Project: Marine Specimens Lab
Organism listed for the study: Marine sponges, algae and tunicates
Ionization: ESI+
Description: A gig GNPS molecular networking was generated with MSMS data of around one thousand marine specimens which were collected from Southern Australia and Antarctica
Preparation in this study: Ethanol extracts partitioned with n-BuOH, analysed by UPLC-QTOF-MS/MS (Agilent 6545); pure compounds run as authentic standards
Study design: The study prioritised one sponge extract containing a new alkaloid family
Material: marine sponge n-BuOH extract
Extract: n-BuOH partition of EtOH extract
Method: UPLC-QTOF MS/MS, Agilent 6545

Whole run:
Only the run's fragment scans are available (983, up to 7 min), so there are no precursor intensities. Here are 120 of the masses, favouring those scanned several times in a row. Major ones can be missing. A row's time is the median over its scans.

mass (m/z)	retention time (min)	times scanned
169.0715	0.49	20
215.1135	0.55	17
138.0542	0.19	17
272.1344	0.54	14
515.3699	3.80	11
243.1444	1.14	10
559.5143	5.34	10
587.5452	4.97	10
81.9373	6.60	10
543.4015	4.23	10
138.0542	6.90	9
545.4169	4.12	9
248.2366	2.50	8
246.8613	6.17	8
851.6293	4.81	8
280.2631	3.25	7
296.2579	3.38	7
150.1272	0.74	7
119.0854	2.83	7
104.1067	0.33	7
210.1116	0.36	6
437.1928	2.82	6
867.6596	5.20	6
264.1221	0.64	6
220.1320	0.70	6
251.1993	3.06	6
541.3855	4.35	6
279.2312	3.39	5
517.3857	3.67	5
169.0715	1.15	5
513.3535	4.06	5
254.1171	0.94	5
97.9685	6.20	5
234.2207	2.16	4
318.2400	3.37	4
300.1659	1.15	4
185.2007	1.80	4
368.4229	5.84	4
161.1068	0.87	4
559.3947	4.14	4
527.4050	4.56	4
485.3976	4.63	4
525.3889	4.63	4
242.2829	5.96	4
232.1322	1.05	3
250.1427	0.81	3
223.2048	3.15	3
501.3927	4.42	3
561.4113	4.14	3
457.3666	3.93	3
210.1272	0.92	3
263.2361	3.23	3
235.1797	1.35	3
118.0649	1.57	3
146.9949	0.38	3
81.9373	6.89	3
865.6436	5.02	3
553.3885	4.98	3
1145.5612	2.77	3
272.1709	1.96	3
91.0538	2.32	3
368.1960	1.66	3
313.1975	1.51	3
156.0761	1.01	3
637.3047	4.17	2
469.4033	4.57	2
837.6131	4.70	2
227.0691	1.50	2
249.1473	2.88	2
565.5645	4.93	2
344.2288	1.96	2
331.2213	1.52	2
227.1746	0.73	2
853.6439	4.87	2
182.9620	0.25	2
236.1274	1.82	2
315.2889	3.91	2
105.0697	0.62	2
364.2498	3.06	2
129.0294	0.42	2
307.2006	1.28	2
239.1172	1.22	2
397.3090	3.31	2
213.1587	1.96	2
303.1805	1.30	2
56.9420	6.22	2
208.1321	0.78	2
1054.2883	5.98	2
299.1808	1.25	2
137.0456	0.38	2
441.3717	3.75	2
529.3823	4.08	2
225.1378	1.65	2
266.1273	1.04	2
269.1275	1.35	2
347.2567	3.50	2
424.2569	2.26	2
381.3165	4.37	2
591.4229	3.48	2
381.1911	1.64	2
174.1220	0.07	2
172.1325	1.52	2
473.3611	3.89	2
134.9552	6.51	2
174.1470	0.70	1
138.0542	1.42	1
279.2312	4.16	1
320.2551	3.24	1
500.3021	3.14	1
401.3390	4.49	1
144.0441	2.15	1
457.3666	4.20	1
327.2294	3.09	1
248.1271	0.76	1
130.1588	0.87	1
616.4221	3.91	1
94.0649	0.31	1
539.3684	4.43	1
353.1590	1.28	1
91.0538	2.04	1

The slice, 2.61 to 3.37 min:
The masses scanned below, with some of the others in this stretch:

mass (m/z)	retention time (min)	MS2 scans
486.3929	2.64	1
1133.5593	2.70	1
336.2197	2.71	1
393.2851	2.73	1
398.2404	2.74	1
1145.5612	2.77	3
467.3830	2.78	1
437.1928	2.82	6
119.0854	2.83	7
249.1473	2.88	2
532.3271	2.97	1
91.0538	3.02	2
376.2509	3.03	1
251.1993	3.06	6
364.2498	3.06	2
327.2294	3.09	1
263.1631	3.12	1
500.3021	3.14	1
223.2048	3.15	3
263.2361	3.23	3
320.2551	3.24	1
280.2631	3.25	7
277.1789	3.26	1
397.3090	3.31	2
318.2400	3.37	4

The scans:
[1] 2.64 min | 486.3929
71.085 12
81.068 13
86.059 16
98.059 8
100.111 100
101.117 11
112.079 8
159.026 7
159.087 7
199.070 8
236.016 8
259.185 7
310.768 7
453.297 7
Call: Small ions: 100.111 C6H14N+, 86.059 C4H8NO+, 71.085 C5H11+. Formula: undetermined. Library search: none.

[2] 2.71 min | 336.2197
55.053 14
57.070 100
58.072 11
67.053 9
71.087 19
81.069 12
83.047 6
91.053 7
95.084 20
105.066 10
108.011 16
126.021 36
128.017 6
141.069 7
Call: Tentatively N-tetradecanoyl-taurine, CCCCCCCCCCCCCC(=O)NCCS(=O)(=O)O or a related isomer (C16H33NO4S, [M+H]+).
Peak formulas, by exact mass:
141.069 = C11H9+
128.017 = C5H6NOS+
126.021 = C2H8NO3S+
108.011 = C2H6NO2S+
95.084 = C7H11+
91.053 = C7H7+
81.069 = C6H9+
67.053 = C5H7+
57.070 = C4H9+
55.053 = C4H7+

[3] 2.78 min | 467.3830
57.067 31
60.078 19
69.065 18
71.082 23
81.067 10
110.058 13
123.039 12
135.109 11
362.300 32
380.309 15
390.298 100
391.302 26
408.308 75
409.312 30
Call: Mass differences fit C3H9N to 408.308. Formula: undetermined. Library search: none.

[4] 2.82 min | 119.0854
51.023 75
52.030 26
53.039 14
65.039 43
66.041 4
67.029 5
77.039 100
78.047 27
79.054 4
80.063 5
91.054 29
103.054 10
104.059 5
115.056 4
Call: Ion formula C9H11+; adduct and structure open.
Peak formulas, by exact mass:
103.054 = C8H7+ loss of CH4
91.054 = C7H7+ loss of C2H4
79.054 = C6H7+ loss of C3H4
77.039 = C6H5+ loss of C3H6
65.039 = C5H5+ loss of C4H6
53.039 = C4H5+ loss of C5H6
51.023 = C4H3+ loss of C5H8

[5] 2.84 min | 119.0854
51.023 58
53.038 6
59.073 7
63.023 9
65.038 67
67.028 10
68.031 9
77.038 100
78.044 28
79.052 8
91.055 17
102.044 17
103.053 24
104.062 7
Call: Ion formula C9H11+; adduct and structure open.
Peak formulas, by exact mass:
103.053 = C8H7+ loss of CH4
91.055 = C7H7+ loss of C2H4
77.038 = C6H5+ loss of C3H6
65.038 = C5H5+ loss of C4H6
63.023 = C5H3+ loss of C4H8
53.038 = C4H5+ loss of C5H6
51.023 = C4H3+ loss of C5H8

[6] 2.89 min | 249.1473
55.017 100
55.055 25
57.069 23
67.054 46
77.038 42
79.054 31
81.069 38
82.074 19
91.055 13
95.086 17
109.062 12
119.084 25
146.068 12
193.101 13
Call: Likely formula C15H20O3 ([M+H]+, ion C15H21O3+).
Peak formulas, by exact mass:
95.086 = C7H11+ loss of C8H10O3
91.055 = C7H7+ loss of C8H14O3
81.069 = C6H9+ loss of C9H12O3
79.054 = C6H7+ loss of C9H14O3
77.038 = C6H5+ loss of C9H16O3
67.054 = C5H7+ loss of C10H14O3
57.069 = C4H9+ loss of C11H12O3
55.055 = C4H7+ loss of C11H14O3
55.017 = C3H3O+ loss of C12H18O2
Chance of each structure for C15H20O3 [M+H]+:
2-(8-tricyclo[5.2.1.02,6]dec-3-enyloxy)ethyl prop-2-enoate, C=CC(=O)OCCOC1CC2CC1C1CC=CC21: 0.15
something else: 0.85

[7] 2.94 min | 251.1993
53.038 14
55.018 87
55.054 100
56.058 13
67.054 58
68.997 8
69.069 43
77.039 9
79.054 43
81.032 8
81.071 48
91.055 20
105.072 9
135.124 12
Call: Ion formula C16H27O2+; adduct and structure open.
Peak formulas, by exact mass:
91.055 = C7H7+ loss of C9H20O2
81.071 = C6H9+ loss of C10H18O2
81.032 = C5H5O+ loss of C11H22O
79.054 = C6H7+ loss of C10H20O2
77.039 = C6H5+ loss of C10H22O2
69.069 = C5H9+ loss of C11H18O2
68.997 = C3HO2+ loss of C13H26
67.054 = C5H7+ loss of C11H20O2
55.054 = C4H7+ loss of C12H20O2
55.018 = C3H3O+ loss of C13H24O
53.038 = C4H5+ loss of C12H22O2

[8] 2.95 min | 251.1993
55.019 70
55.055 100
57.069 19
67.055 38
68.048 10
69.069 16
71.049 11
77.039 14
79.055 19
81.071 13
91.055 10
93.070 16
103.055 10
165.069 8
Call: Ion formula C16H27O2+; adduct and structure open.
Peak formulas, by exact mass:
103.055 = C8H7+
93.070 = C7H9+ loss of C9H18O2
91.055 = C7H7+ loss of C9H20O2
81.071 = C6H9+ loss of C10H18O2
79.055 = C6H7+ loss of C10H20O2
77.039 = C6H5+ loss of C10H22O2
71.049 = C4H7O+ loss of C12H20O
69.069 = C5H9+ loss of C11H18O2
67.055 = C5H7+ loss of C11H20O2
57.069 = C4H9+ loss of C12H18O2
55.055 = C4H7+ loss of C12H20O2
55.019 = C3H3O+ loss of C13H24O

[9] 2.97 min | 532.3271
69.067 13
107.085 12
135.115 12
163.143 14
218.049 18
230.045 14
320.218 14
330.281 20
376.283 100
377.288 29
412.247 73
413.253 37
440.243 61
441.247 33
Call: Small ions: 163.143 C7H19N2O2+. Formula: undetermined. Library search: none.

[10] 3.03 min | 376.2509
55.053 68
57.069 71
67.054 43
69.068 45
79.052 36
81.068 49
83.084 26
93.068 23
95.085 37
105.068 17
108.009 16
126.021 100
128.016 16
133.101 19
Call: Probably FA 17:1 amide of taurine, C19H37NO4S, as [M+H]+.
Peak formulas, by exact mass:
133.101 = C10H13+
128.016 = C5H6NOS+
126.021 = C2H8NO3S+
105.068 = C8H9+
95.085 = C7H11+
83.084 = C6H11+
81.068 = C6H9+
69.068 = C5H9+
67.054 = C5H7+
57.069 = C4H9+
55.053 = C4H7+

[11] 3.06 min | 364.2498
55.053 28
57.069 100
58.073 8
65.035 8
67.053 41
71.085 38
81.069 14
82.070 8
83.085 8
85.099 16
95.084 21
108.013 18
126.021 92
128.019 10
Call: Tentative: Tau-C16:0 (C18H37NO4S, [M+H]+), CCCCCCCCCCCCCCCC(=O)NCCS(=O)(=O)O, or a close isomer. Chain, branch and double-bond positions are not determined.
Peak formulas, by exact mass:
126.021 = C2H8NO3S+
83.085 = C6H11+
81.069 = C6H9+
71.085 = C5H11+
67.053 = C5H7+
57.069 = C4H9+
55.053 = C4H7+

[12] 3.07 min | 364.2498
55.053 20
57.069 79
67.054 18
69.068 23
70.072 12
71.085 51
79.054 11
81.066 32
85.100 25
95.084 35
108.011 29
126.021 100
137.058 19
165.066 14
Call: Tentatively Tau-C16:0, CCCCCCCCCCCCCCCC(=O)NCCS(=O)(=O)O or a related isomer (C18H37NO4S, [M+H]+).
Peak formulas, by exact mass:
137.058 = C8H9O2+
126.021 = C2H8NO3S+
108.011 = C2H6NO2S+
95.084 = C7H11+
85.100 = C6H13+
79.054 = C6H7+
71.085 = C5H11+
67.054 = C5H7+
57.069 = C4H9+
55.053 = C4H7+

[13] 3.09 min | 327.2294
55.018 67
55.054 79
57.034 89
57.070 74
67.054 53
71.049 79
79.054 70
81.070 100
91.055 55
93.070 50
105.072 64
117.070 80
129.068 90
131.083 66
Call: Likely formula C20H32O2 ([M+Na]+, ion C20H32NaO2+).
Peak formulas, by exact mass:
117.070 = C9H9+
93.070 = C7H9+
91.055 = C7H7+
81.070 = C6H9+
79.054 = C6H7+
71.049 = C4H7O+
67.054 = C5H7+
57.070 = C4H9+
57.034 = C3H5O+
55.054 = C4H7+
55.018 = C3H3O+

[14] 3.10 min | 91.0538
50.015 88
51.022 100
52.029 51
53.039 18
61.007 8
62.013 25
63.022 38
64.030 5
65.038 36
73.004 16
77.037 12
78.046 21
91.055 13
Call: Ion formula C7H7+; adduct and structure open.
Peak formulas, by exact mass:
91.055 = C7H7+ precursor
65.038 = C5H5+ loss of C2H2
63.022 = C5H3+ loss of C2H4
53.039 = C4H5+ loss of C3H2
51.022 = C4H3+ loss of C3H4

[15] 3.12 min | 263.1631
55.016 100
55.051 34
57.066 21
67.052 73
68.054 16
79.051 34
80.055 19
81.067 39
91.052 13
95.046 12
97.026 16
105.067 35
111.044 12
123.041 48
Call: Tentative composition C16H23O3+. Much of the strong signal is not assigned to this ion.

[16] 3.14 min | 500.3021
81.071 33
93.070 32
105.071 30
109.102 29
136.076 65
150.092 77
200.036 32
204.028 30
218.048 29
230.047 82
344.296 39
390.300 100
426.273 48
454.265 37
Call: Tentative composition C26H46NO6S+.
Peak formulas, by exact mass:
454.265 = C24H40NO5S+ loss of C2H6O
230.047 = C9H12NO4S+
218.048 = C8H12NO4S+
204.028 = C10H6NO4+
150.092 = C9H12NO+
136.076 = C8H10NO+
109.102 = C8H13+
105.071 = C8H9+
93.070 = C7H9+
81.071 = C6H9+

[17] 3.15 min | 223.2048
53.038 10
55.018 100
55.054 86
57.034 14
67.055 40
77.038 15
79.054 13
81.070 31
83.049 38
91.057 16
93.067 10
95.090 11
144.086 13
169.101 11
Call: Likely formula C15H26O ([M+H]+, ion C15H27O+).
Peak formulas, by exact mass:
83.049 = C5H7O+ loss of C10H20
81.070 = C6H9+ loss of C9H18O
79.054 = C6H7+ loss of C9H20O
77.038 = C6H5+
67.055 = C5H7+ loss of C10H20O
57.034 = C3H5O+ loss of C12H22
55.054 = C4H7+ loss of C11H20O
55.018 = C3H3O+ loss of C12H24
53.038 = C4H5+ loss of C11H22O

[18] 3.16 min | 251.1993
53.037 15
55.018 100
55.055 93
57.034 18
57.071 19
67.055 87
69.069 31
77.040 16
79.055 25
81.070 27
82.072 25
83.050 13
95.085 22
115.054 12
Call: Ion formula C16H27O2+; adduct and structure open.
Peak formulas, by exact mass:
115.054 = C9H7+
95.085 = C7H11+ loss of C9H16O2
83.050 = C5H7O+ loss of C11H20O
81.070 = C6H9+ loss of C10H18O2
79.055 = C6H7+ loss of C10H20O2
77.040 = C6H5+ loss of C10H22O2
69.069 = C5H9+ loss of C11H18O2
67.055 = C5H7+ loss of C11H20O2
57.071 = C4H9+ loss of C12H18O2
57.034 = C3H5O+ loss of C13H22O
55.055 = C4H7+ loss of C12H20O2
55.018 = C3H3O+ loss of C13H24O

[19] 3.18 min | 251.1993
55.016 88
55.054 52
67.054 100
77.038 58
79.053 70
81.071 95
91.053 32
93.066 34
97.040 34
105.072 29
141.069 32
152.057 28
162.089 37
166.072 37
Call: Ion formula C16H27O2+; adduct and structure open. Much of the strong signal is not assigned to this ion.

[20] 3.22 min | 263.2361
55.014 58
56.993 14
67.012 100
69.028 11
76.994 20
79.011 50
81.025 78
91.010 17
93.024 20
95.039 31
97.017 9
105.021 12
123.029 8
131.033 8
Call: Ion formula C18H31O+; adduct and structure open. This scan alone may not settle the call. Much of the strong signal is not assigned to this ion.

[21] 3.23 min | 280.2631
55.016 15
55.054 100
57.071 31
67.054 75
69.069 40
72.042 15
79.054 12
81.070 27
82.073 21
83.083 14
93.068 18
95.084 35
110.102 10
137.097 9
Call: Ion formula C18H34NO+; adduct and structure open.
Peak formulas, by exact mass:
137.097 = C9H13O+ loss of C9H21N
95.084 = C7H11+ loss of C11H23NO
93.068 = C7H9+ loss of C11H25NO
81.070 = C6H9+ loss of C12H25NO
79.054 = C6H7+
69.069 = C5H9+
67.054 = C5H7+
57.071 = C4H9+
55.054 = C4H7+

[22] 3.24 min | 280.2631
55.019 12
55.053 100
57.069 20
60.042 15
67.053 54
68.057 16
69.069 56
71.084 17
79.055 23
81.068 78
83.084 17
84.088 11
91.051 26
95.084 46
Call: Ion formula C18H34NO+; adduct and structure open.
Peak formulas, by exact mass:
83.084 = C6H11+ loss of C12H23NO
81.068 = C6H9+ loss of C12H25NO
79.055 = C6H7+
71.084 = C5H11+
69.069 = C5H9+
67.053 = C5H7+
57.069 = C4H9+
55.053 = C4H7+
55.019 = C3H3O+

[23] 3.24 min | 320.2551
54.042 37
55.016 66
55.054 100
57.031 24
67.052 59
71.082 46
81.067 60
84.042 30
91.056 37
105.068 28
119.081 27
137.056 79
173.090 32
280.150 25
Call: Small ions: 55.054 C4H7+. Formula: undetermined. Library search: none.

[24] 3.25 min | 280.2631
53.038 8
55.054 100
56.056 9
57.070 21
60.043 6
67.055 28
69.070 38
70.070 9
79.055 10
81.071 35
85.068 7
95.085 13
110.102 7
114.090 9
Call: Ion formula C18H34NO+; adduct and structure open.
Peak formulas, by exact mass:
114.090 = C6H12NO+ loss of C12H22
95.085 = C7H11+ loss of C11H23NO
81.071 = C6H9+ loss of C12H25NO
79.055 = C6H7+
69.070 = C5H9+
67.055 = C5H7+
60.043 = C2H6NO+
57.070 = C4H9+
55.054 = C4H7+
53.038 = C4H5+

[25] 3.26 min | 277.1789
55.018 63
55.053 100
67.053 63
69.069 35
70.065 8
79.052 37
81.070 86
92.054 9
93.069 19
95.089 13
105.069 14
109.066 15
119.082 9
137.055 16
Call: Ion formula C17H25O3+; adduct and structure open.
Peak formulas, by exact mass:
105.069 = C8H9+ loss of C9H16O3
93.069 = C7H9+ loss of C10H16O3
81.070 = C6H9+ loss of C11H16O3
69.069 = C5H9+
67.053 = C5H7+
55.053 = C4H7+
55.018 = C3H3O+

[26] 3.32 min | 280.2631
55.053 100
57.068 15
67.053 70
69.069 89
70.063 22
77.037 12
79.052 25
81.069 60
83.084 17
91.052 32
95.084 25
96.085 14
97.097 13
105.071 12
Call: Ion formula C18H34NO+; adduct and structure open.
Peak formulas, by exact mass:
105.071 = C8H9+
95.084 = C7H11+ loss of C11H23NO
81.069 = C6H9+ loss of C12H25NO
69.069 = C5H9+
67.053 = C5H7+
55.053 = C4H7+

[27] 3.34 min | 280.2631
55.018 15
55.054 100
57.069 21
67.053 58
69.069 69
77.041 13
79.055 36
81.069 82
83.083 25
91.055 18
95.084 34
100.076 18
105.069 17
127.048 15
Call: Ion formula C18H34NO+; adduct and structure open.
Peak formulas, by exact mass:
105.069 = C8H9+
100.076 = C5H10NO+ loss of C13H24
95.084 = C7H11+ loss of C11H23NO
91.055 = C7H7+
81.069 = C6H9+ loss of C12H25NO
79.055 = C6H7+
69.069 = C5H9+
67.053 = C5H7+
57.069 = C4H9+
55.054 = C4H7+
55.018 = C3H3O+

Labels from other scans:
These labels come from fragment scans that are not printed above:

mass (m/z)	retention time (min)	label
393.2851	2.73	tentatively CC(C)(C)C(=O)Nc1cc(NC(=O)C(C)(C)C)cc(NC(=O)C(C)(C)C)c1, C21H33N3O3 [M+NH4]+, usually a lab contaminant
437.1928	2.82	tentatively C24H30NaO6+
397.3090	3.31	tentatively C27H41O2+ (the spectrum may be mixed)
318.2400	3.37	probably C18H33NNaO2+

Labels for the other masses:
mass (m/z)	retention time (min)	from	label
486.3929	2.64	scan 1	unlabelled
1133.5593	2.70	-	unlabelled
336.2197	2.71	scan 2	tentatively N-tetradecanoyl-taurine or an isomer, C16H33NO4S [M+H]+
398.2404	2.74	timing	probably [M+Na]+ of the molecule that gives 393.2851 (C21H33N3O3), usually a lab contaminant
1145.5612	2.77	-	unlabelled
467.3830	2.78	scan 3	unlabelled
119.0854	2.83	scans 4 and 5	C9H11+
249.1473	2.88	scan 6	probably C15H20O3 [M+H]+
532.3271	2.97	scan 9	unlabelled
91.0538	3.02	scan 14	C7H7+
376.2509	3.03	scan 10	likely FA 17:1 amide of taurine, C19H37NO4S [M+H]+
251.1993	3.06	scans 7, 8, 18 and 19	C16H27O2+
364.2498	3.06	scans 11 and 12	tentatively Tau-C16:0 or an isomer, C18H37NO4S [M+H]+
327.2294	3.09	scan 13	probably C20H32O2 [M+Na]+
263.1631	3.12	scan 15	tentatively C16H23O3+ (the spectrum may be mixed)
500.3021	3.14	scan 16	tentatively C26H46NO6S+
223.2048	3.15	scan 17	probably C15H26O [M+H]+
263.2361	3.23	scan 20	probably C18H31O+ (the spectrum may be mixed)
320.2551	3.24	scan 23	unlabelled
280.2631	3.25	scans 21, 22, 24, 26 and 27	C18H34NO+
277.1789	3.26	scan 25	C17H25O3+

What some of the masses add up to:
- At 2.73 min, 2 masses probably come from one molecule, tentatively CC(C)(C)C(=O)Nc1cc(NC(=O)C(C)(C)C)cc(NC(=O)C(C)(C)C)c1 (C21H33N3O3), usually a lab contaminant: 393.2851 [M+NH4]+ and 398.2404 [M+Na]+.